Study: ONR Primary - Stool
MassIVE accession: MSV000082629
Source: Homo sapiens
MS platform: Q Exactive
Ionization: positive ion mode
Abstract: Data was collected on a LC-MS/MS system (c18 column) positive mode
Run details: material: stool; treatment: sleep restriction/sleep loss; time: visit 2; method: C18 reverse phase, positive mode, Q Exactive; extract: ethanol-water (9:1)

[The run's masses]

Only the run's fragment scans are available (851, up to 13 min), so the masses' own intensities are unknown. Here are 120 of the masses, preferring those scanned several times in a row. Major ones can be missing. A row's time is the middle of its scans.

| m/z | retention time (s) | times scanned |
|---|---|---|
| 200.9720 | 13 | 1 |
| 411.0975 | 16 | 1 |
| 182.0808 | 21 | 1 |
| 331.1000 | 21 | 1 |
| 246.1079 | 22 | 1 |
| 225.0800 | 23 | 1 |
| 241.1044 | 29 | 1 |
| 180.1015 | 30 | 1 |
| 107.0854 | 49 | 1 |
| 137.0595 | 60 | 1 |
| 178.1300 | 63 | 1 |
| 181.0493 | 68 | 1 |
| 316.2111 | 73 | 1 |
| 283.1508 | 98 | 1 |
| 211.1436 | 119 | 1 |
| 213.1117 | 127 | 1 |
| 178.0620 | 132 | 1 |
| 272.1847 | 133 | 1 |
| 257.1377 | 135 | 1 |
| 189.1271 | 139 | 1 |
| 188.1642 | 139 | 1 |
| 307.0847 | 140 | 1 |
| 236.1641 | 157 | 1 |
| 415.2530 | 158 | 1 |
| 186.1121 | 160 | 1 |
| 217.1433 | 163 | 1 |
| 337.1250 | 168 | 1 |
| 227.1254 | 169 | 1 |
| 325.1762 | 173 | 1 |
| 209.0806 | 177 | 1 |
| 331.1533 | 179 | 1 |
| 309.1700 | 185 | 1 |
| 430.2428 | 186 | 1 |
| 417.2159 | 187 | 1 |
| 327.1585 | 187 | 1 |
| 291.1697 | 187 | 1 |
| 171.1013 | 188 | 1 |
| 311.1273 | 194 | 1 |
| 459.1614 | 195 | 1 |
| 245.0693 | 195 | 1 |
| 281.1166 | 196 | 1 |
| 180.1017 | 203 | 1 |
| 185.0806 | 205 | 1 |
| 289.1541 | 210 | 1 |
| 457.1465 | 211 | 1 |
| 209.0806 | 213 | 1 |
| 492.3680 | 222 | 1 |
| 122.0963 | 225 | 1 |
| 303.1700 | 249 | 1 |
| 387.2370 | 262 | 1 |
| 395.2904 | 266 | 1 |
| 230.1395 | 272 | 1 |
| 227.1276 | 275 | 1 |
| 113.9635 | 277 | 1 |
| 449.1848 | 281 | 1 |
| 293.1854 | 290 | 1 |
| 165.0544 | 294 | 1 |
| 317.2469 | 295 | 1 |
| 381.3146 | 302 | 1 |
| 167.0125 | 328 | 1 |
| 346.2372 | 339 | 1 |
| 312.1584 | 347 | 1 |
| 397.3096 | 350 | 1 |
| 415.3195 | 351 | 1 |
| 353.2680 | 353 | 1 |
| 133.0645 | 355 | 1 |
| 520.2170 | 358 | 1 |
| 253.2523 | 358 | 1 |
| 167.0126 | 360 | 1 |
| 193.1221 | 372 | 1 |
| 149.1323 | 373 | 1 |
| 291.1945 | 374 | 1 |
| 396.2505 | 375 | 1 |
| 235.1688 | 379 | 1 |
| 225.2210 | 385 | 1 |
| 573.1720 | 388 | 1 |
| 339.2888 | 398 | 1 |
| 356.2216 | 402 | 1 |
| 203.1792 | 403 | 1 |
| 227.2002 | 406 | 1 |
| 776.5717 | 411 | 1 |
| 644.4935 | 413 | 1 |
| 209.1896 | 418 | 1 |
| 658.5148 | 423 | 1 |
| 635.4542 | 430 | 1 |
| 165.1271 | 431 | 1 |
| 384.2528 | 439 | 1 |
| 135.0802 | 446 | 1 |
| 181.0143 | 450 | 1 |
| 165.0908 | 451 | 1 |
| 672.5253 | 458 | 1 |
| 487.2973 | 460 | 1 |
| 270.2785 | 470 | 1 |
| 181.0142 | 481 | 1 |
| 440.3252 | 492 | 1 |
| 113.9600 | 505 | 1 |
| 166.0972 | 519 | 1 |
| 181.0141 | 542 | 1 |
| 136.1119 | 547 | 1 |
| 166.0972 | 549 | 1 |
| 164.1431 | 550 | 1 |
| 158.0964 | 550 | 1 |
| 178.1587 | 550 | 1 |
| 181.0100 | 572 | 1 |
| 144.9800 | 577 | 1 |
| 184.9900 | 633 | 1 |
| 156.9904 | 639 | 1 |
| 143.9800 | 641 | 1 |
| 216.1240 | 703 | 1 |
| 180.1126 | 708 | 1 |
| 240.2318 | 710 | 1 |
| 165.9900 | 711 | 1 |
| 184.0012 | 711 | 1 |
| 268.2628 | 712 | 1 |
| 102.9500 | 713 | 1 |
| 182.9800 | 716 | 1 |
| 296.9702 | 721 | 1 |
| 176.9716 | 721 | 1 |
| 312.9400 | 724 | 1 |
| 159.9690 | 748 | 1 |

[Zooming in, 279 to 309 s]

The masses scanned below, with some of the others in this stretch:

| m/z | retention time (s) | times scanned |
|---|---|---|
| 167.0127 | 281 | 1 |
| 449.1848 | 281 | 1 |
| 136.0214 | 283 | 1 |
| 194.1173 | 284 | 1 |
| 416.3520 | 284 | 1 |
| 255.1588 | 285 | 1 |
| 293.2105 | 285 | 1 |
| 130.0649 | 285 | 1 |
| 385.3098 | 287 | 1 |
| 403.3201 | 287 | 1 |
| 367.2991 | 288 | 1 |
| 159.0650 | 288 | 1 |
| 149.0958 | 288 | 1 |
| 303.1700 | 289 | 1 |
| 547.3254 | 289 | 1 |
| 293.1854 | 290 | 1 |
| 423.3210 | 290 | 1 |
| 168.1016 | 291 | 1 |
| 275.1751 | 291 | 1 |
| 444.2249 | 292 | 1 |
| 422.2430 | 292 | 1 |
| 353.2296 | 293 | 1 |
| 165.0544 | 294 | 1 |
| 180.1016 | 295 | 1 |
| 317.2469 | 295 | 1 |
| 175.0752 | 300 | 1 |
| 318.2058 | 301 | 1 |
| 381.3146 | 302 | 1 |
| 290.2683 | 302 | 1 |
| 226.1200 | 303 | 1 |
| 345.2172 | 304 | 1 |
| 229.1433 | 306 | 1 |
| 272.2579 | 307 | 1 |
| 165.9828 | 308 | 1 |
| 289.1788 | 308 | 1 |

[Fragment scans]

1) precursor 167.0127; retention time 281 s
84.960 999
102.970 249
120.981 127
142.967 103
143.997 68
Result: Likely calcium adduct ion: CaC5H7N2O2+. Estimated probability 0.86.

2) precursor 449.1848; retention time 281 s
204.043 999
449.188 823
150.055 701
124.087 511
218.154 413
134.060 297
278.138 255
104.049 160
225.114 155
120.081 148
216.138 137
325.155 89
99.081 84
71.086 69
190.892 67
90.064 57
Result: Candidate ion formulas, none certain: C21H29N4O5S+, score 0.64. Top candidate: [M+H]+ of C21H28N4O5S. If C21H29N4O5S+: fragments: 278.138 C15H20NO4+, 225.114 C13H13N4+, 218.154 C14H20NO+, 216.138 C14H18NO+, 150.055 C8H8NO2+, 134.060 C8H8NO+, 124.087 C6H10N3+, 120.081 C8H10N+, 104.049 C7H6N+, 99.081 C6H11O+, 71.086 C5H11+. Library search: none.

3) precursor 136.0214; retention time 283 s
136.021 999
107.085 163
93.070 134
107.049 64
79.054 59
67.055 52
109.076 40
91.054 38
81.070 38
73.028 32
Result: No formula scored well. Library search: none.

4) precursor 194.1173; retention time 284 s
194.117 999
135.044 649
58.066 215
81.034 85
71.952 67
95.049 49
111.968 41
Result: Ion C11H16NO2+, likely [M]+ of C11H16NO2; structure open. Estimated probability 0.85.
Candidates for C11H16NO2 [M]+, with the chance of each:
- (4-carboxyphenyl)methyl-trimethylazanium, C[N+](C)(C)Cc1ccc(C(=O)O)cc1 52%
- (3-carboxyphenyl)methyl-trimethylazanium, C[N+](C)(C)Cc1cccc(C(=O)O)c1 6%
- not listed 42%
Peak formulas, by exact mass:
- 58.066: C3H8N+
- 81.034: C5H5O+
- 95.049: C6H7O+ (C5H9NO lost)
- 135.044: C8H7O2+ (C3H9N lost)
- 194.117: precursor

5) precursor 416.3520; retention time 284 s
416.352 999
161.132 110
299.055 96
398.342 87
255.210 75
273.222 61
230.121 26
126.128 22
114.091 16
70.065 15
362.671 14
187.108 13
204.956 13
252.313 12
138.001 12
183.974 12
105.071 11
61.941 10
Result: Likely Tomatidine, CC1CCC2(NC1)OC1CC3C4CCC5CC(O)CCC5(C)C4CCC3(C)C1C2C or a close isomer (C27H45NO2, [M+H]+). Estimated probability 0.83. Likely class: Steroids and steroid derivatives.
Candidates for C27H45NO2 [M+H]+, with the chance of each:
- Tomatidine, CC1CCC2(NC1)OC1CC3C4CCC5CC(O)CCC5(C)C4CCC3(C)C1C2C 42%
- not listed 58%
Peak formulas, by exact mass:
- 70.065: C4H8N+
- 105.071: C8H9+
- 114.091: C6H12NO+
- 126.128: C8H16N+
- 161.132: C12H17+
- 255.210: C19H27+
- 273.222: C19H29O+
- 398.342: C27H44NO+ (H2O lost)
- 416.352: precursor

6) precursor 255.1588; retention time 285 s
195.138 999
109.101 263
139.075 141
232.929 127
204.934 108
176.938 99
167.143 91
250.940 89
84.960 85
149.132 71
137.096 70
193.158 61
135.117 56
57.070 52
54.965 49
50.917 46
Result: Ion C14H23O4+, likely [M+H]+ of C14H22O4; structure open. Estimated probability 0.89.
Peak formulas, by exact mass:
- 57.070: C4H9+
- 109.101: C8H13+
- 135.117: C10H15+
- 137.096: C9H13O+
- 139.075: C8H11O2+
- 149.132: C11H17+
- 167.143: C11H19O+ (C3H4O3 lost)
- 193.158: C13H21O+ (CH2O3 lost)
- 195.138: C12H19O2+ (C2H4O2 lost)

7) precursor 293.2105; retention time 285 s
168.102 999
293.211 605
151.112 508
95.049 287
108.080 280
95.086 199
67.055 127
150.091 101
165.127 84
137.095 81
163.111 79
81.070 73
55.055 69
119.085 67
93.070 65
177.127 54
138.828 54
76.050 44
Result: The ion is C18H29O3+.

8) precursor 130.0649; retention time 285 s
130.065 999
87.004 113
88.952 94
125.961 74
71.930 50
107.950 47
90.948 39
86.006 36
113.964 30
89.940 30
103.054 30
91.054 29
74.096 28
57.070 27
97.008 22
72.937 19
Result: Ion formula probably C9H8N+. May be an in-source fragment.

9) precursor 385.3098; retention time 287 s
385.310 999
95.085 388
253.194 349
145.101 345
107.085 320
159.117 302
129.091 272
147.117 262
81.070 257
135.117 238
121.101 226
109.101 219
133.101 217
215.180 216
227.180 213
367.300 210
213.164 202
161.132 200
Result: Level 3: related to the [M+H-H2O]+ ion of 24-oxocholesterol (LMST01010133), CC(C)C(=O)CCC(C)C1CCC2C3CC=C4CC(O)CCC4(C)C3CCC12C, with +O -CH2 (+1.9793 Da). Ion formula C26H41O2+. The link is tentative.
Peak formulas, by exact mass:
- 81.070: C6H9+
- 95.085: C7H11+
- 107.085: C8H11+
- 109.101: C8H13+
- 121.101: C9H13+
- 129.091: C7H13O2+
- 133.101: C10H13+
- 135.117: C10H15+
- 145.101: C11H13+
- 147.117: C11H15+
- 159.117: C12H15+
- 161.132: C12H17+
- 213.164: C16H21+
- 215.180: C16H23+
- 253.194: C19H25+
- 367.300: C26H39O+ (H2O lost)
- 385.310: precursor

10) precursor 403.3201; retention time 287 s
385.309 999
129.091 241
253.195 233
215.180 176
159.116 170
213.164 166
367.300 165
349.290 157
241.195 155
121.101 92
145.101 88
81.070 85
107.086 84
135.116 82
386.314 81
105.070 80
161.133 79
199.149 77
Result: The ion is C26H43O3+. Estimated probability 1.00. Likely class: Steroids and steroid derivatives.
Peak formulas, by exact mass:
- 81.070: C6H9+
- 105.070: C8H9+
- 107.086: C8H11+
- 121.101: C9H13+
- 129.091: C7H13O2+
- 135.116: C10H15+
- 145.101: C11H13+
- 159.116: C12H15+
- 161.133: C12H17+
- 199.149: C15H19+
- 213.164: C16H21+
- 215.180: C16H23+
- 241.195: C18H25+
- 367.300: C26H39O+ (2 H2O lost)
- 385.309: C26H41O2+ (H2O lost)

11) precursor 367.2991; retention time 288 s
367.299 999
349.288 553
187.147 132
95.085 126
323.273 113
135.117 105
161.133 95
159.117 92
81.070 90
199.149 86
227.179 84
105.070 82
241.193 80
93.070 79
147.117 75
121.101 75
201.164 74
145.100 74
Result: The ion is C26H39O+. Estimated probability 0.97. Likely class: Steroids and steroid derivatives.
Peak formulas, by exact mass:
- 81.070: C6H9+
- 93.070: C7H9+
- 95.085: C7H11+
- 105.070: C8H9+
- 121.101: C9H13+
- 135.117: C10H15+
- 145.100: C11H13+
- 147.117: C11H15+
- 159.117: C12H15+
- 161.133: C12H17+
- 199.149: C15H19+
- 201.164: C15H21+
- 227.179: C17H23+
- 323.273: C24H35+ (C2H4O lost)
- 349.288: C26H37+ (H2O lost)
- 367.299: precursor

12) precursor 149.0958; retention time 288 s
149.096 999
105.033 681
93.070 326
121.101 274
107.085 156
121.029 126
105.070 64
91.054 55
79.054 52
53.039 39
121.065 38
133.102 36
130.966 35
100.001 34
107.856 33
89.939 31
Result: The ion is C10H13O+. Estimated probability 1.00.
Peak formulas, by exact mass:
- 53.039: C4H5+ (C6H8O lost)
- 79.054: C6H7+ (C4H6O lost)
- 91.054: C7H7+ (C3H6O lost)
- 93.070: C7H9+ (C3H4O lost)
- 105.033: C7H5O+ (C3H8 lost)
- 105.070: C8H9+ (C2H4O lost)
- 107.085: C8H11+ (C2H2O lost)
- 121.065: C8H9O+ (C2H4 lost)
- 121.101: C9H13+ (CO lost)
- 149.096: precursor

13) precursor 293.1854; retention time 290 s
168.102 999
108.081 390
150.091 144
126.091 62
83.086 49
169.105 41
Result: The ion is C16H25N2O3+. Estimated probability 0.98.
Peak formulas, by exact mass:
- 83.086: C6H11+
- 108.081: C7H10N+
- 126.091: C7H12NO+
- 150.091: C9H12NO+
- 168.102: C9H14NO2+

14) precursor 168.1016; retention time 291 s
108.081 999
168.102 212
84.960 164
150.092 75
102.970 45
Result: Ion C9H14NO2+, likely [M+H]+ of C9H13NO2; structure open. Estimated probability 0.99.
Peak formulas, by exact mass:
- 108.081: C7H10N+ (C2H4O2 lost)
- 150.092: C9H12NO+ (H2O lost)
- 168.102: precursor

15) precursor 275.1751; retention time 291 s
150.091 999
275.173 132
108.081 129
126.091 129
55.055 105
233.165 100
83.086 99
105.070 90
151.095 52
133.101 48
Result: Ion C16H23N2O2+, likely [M+H]+ of C16H22N2O2; structure open. Estimated probability 0.72.
Peak formulas, by exact mass:
- 55.055: C4H7+
- 83.086: C6H11+
- 105.070: C8H9+
- 108.081: C7H10N+
- 126.091: C7H12NO+
- 133.101: C10H13+
- 150.091: C9H12NO+
- 233.165: C14H21N2O+ (C2H2O lost)
- 275.173: precursor

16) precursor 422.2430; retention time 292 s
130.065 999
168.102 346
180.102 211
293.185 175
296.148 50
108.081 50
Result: The ion is C25H32N3O3+. Estimated probability 0.94.
Peak formulas, by exact mass:
- 108.081: C7H10N+
- 130.065: C9H8N+
- 168.102: C9H14NO2+
- 180.102: C10H14NO2+
- 293.185: C16H25N2O3+

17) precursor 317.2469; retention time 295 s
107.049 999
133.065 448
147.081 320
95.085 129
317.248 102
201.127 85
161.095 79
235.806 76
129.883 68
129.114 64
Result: The ion is C21H33O2+. Estimated probability 0.97.
Peak formulas, by exact mass:
- 95.085: C7H11+
- 107.049: C7H7O+
- 133.065: C9H9O+
- 147.081: C10H11O+
- 161.095: C11H13O+
- 201.127: C14H17O+
- 317.248: precursor

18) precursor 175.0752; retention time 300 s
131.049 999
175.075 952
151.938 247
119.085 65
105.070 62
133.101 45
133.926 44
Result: The ion is C11H11O2+. Estimated probability 1.00.
Peak formulas, by exact mass:
- 105.070: C8H9+ (C3H2O2 lost)
- 119.085: C9H11+ (C2O2 lost)
- 131.049: C9H7O+ (C2H4O lost)
- 175.075: precursor

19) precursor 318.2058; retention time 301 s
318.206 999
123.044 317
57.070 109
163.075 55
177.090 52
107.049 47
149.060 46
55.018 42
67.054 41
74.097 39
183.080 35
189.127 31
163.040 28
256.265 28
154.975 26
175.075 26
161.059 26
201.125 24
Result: The ion is C19H28NO3+. Estimated probability 1.00. Likely class: Phenols.
Peak formulas, by exact mass:
- 55.018: C3H3O+
- 57.070: C4H9+
- 67.054: C5H7+
- 74.097: C4H12N+
- 107.049: C7H7O+
- 123.044: C7H7O2+
- 149.060: C9H9O2+
- 161.059: C10H9O2+
- 163.040: C9H7O3+
- 163.075: C10H11O2+
- 175.075: C11H11O2+
- 177.090: C11H13O2+
- 189.127: C13H17O+
- 318.206: precursor

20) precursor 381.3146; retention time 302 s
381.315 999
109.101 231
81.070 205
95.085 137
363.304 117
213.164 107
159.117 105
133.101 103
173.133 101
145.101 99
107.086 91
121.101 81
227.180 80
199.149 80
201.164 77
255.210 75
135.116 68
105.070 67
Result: The ion is C27H41O+. Estimated probability 1.00. Likely class: Steroids and steroid derivatives.
Peak formulas, by exact mass:
- 81.070: C6H9+
- 95.085: C7H11+
- 105.070: C8H9+
- 107.086: C8H11+
- 109.101: C8H13+
- 121.101: C9H13+
- 133.101: C10H13+
- 135.116: C10H15+
- 145.101: C11H13+
- 159.117: C12H15+
- 173.133: C13H17+
- 199.149: C15H19+
- 201.164: C15H21+
- 213.164: C16H21+
- 227.180: C17H23+
- 255.210: C19H27+
- 363.304: C27H39+ (H2O lost)
- 381.315: precursor

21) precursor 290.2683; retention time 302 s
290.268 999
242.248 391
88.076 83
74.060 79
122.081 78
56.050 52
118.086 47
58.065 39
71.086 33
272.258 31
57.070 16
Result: The ion is C16H36NO3+. Estimated probability 0.99. Likely class: Organonitrogen compounds.
Peak formulas, by exact mass:
- 56.050: C3H6N+
- 57.070: C4H9+
- 58.065: C3H8N+
- 71.086: C5H11+
- 74.060: C3H8NO+
- 88.076: C4H10NO+
- 118.086: C5H12NO2+
- 122.081: C4H12NO3+
- 242.248: C15H32NO+ (CH4O2 lost)
- 272.258: C16H34NO2+ (H2O lost)
- 290.268: precursor

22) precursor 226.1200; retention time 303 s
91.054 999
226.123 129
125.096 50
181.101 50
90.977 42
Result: The ion is C15H16NO+. Estimated probability 0.92.
Peak formulas, by exact mass:
- 91.054: C7H7+
- 181.101: C14H13+ (CH3NO lost)
- 226.123: precursor

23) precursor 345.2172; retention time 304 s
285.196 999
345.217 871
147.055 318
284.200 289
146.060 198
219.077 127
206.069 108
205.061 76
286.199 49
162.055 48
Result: Ion C20H29N2O3+, likely [M+H]+ of C20H28N2O3; structure open. Estimated probability 0.86.
Peak formulas, by exact mass:
- 146.060: C9H8NO+
- 147.055: C8H7N2O+
- 162.055: C9H8NO2+
- 205.061: C10H9N2O3+
- 206.069: C10H10N2O3+•
- 219.077: C11H11N2O3+
- 284.200: C19H26NO+ (CH3NO2 lost)
- 285.196: C18H25N2O+ (C2H4O2 lost)
- 345.217: precursor

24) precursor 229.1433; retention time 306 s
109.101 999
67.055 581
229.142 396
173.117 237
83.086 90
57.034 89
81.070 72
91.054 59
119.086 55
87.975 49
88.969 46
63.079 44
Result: Ion C12H21O4+, likely [M+H]+ of C12H20O4; structure open. Estimated probability 0.97.
Peak formulas, by exact mass:
- 57.034: C3H5O+
- 67.055: C5H7+
- 81.070: C6H9+
- 83.086: C6H11+
- 91.054: C7H7+
- 109.101: C8H13+
- 119.086: C9H11+
- 173.117: C9H17O3+ (C3H4O lost)
- 229.142: precursor

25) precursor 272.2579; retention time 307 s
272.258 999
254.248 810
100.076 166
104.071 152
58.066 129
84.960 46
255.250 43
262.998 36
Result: Ion C16H34NO2+, likely [M+H]+ of C16H33NO2; structure open. Estimated probability 0.78.
Candidates for C16H33NO2 [M+H]+, with the chance of each:
- CCCCCCCCCCCCN1CCOC(O)C1 (in silico) 11%
- not listed 89%
Peak formulas, by exact mass:
- 58.066: C3H8N+
- 100.076: C5H10NO+
- 104.071: C4H10NO2+
- 254.248: C16H32NO+ (H2O lost)
- 272.258: precursor

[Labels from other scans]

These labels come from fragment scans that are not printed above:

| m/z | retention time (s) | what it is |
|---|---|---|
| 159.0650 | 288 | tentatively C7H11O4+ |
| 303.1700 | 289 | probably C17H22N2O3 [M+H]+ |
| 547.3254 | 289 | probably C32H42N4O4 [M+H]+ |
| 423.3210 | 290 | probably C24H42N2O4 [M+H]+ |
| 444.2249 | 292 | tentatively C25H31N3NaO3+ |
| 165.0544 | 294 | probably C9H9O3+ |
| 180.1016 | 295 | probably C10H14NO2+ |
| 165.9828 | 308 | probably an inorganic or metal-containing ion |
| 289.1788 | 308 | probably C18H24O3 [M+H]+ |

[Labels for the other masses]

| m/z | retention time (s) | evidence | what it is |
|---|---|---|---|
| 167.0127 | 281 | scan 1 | probably a calcium adduct ion |
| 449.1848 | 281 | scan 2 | unlabelled |
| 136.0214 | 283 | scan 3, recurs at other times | unlabelled (perhaps background, or a peak's tail) |
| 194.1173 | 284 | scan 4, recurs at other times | probably C11H16NO2 [M]+ (perhaps background, or a peak's tail) |
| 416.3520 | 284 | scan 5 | likely Tomatidine or an isomer, C27H45NO2 [M+H]+ |
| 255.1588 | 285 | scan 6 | probably C14H22O4 [M+H]+ |
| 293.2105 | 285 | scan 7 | probably C18H29O3+ |
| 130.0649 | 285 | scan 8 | tentatively C9H8N+ |
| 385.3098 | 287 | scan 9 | C26H41O2+ |
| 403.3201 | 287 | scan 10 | C26H43O3+ |
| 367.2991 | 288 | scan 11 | C26H39O+ |
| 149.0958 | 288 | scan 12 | C10H13O+ |
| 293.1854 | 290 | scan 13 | C16H25N2O3+ |
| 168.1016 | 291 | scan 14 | probably C9H13NO2 [M+H]+ |
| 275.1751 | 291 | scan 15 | probably C16H22N2O2 [M+H]+ |
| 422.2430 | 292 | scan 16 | C25H32N3O3+ |
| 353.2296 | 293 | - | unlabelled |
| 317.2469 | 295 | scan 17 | C21H33O2+ |
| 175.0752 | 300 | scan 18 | C11H11O2+ |
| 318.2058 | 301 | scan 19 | C19H28NO3+ |
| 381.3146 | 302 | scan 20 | C27H41O+ |
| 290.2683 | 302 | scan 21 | C16H36NO3+ |
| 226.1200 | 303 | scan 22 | C15H16NO+ |
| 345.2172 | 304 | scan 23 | probably C20H28N2O3 [M+H]+ |
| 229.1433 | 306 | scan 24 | probably C12H20O4 [M+H]+ |
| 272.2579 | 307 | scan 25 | probably C16H33NO2 [M+H]+ |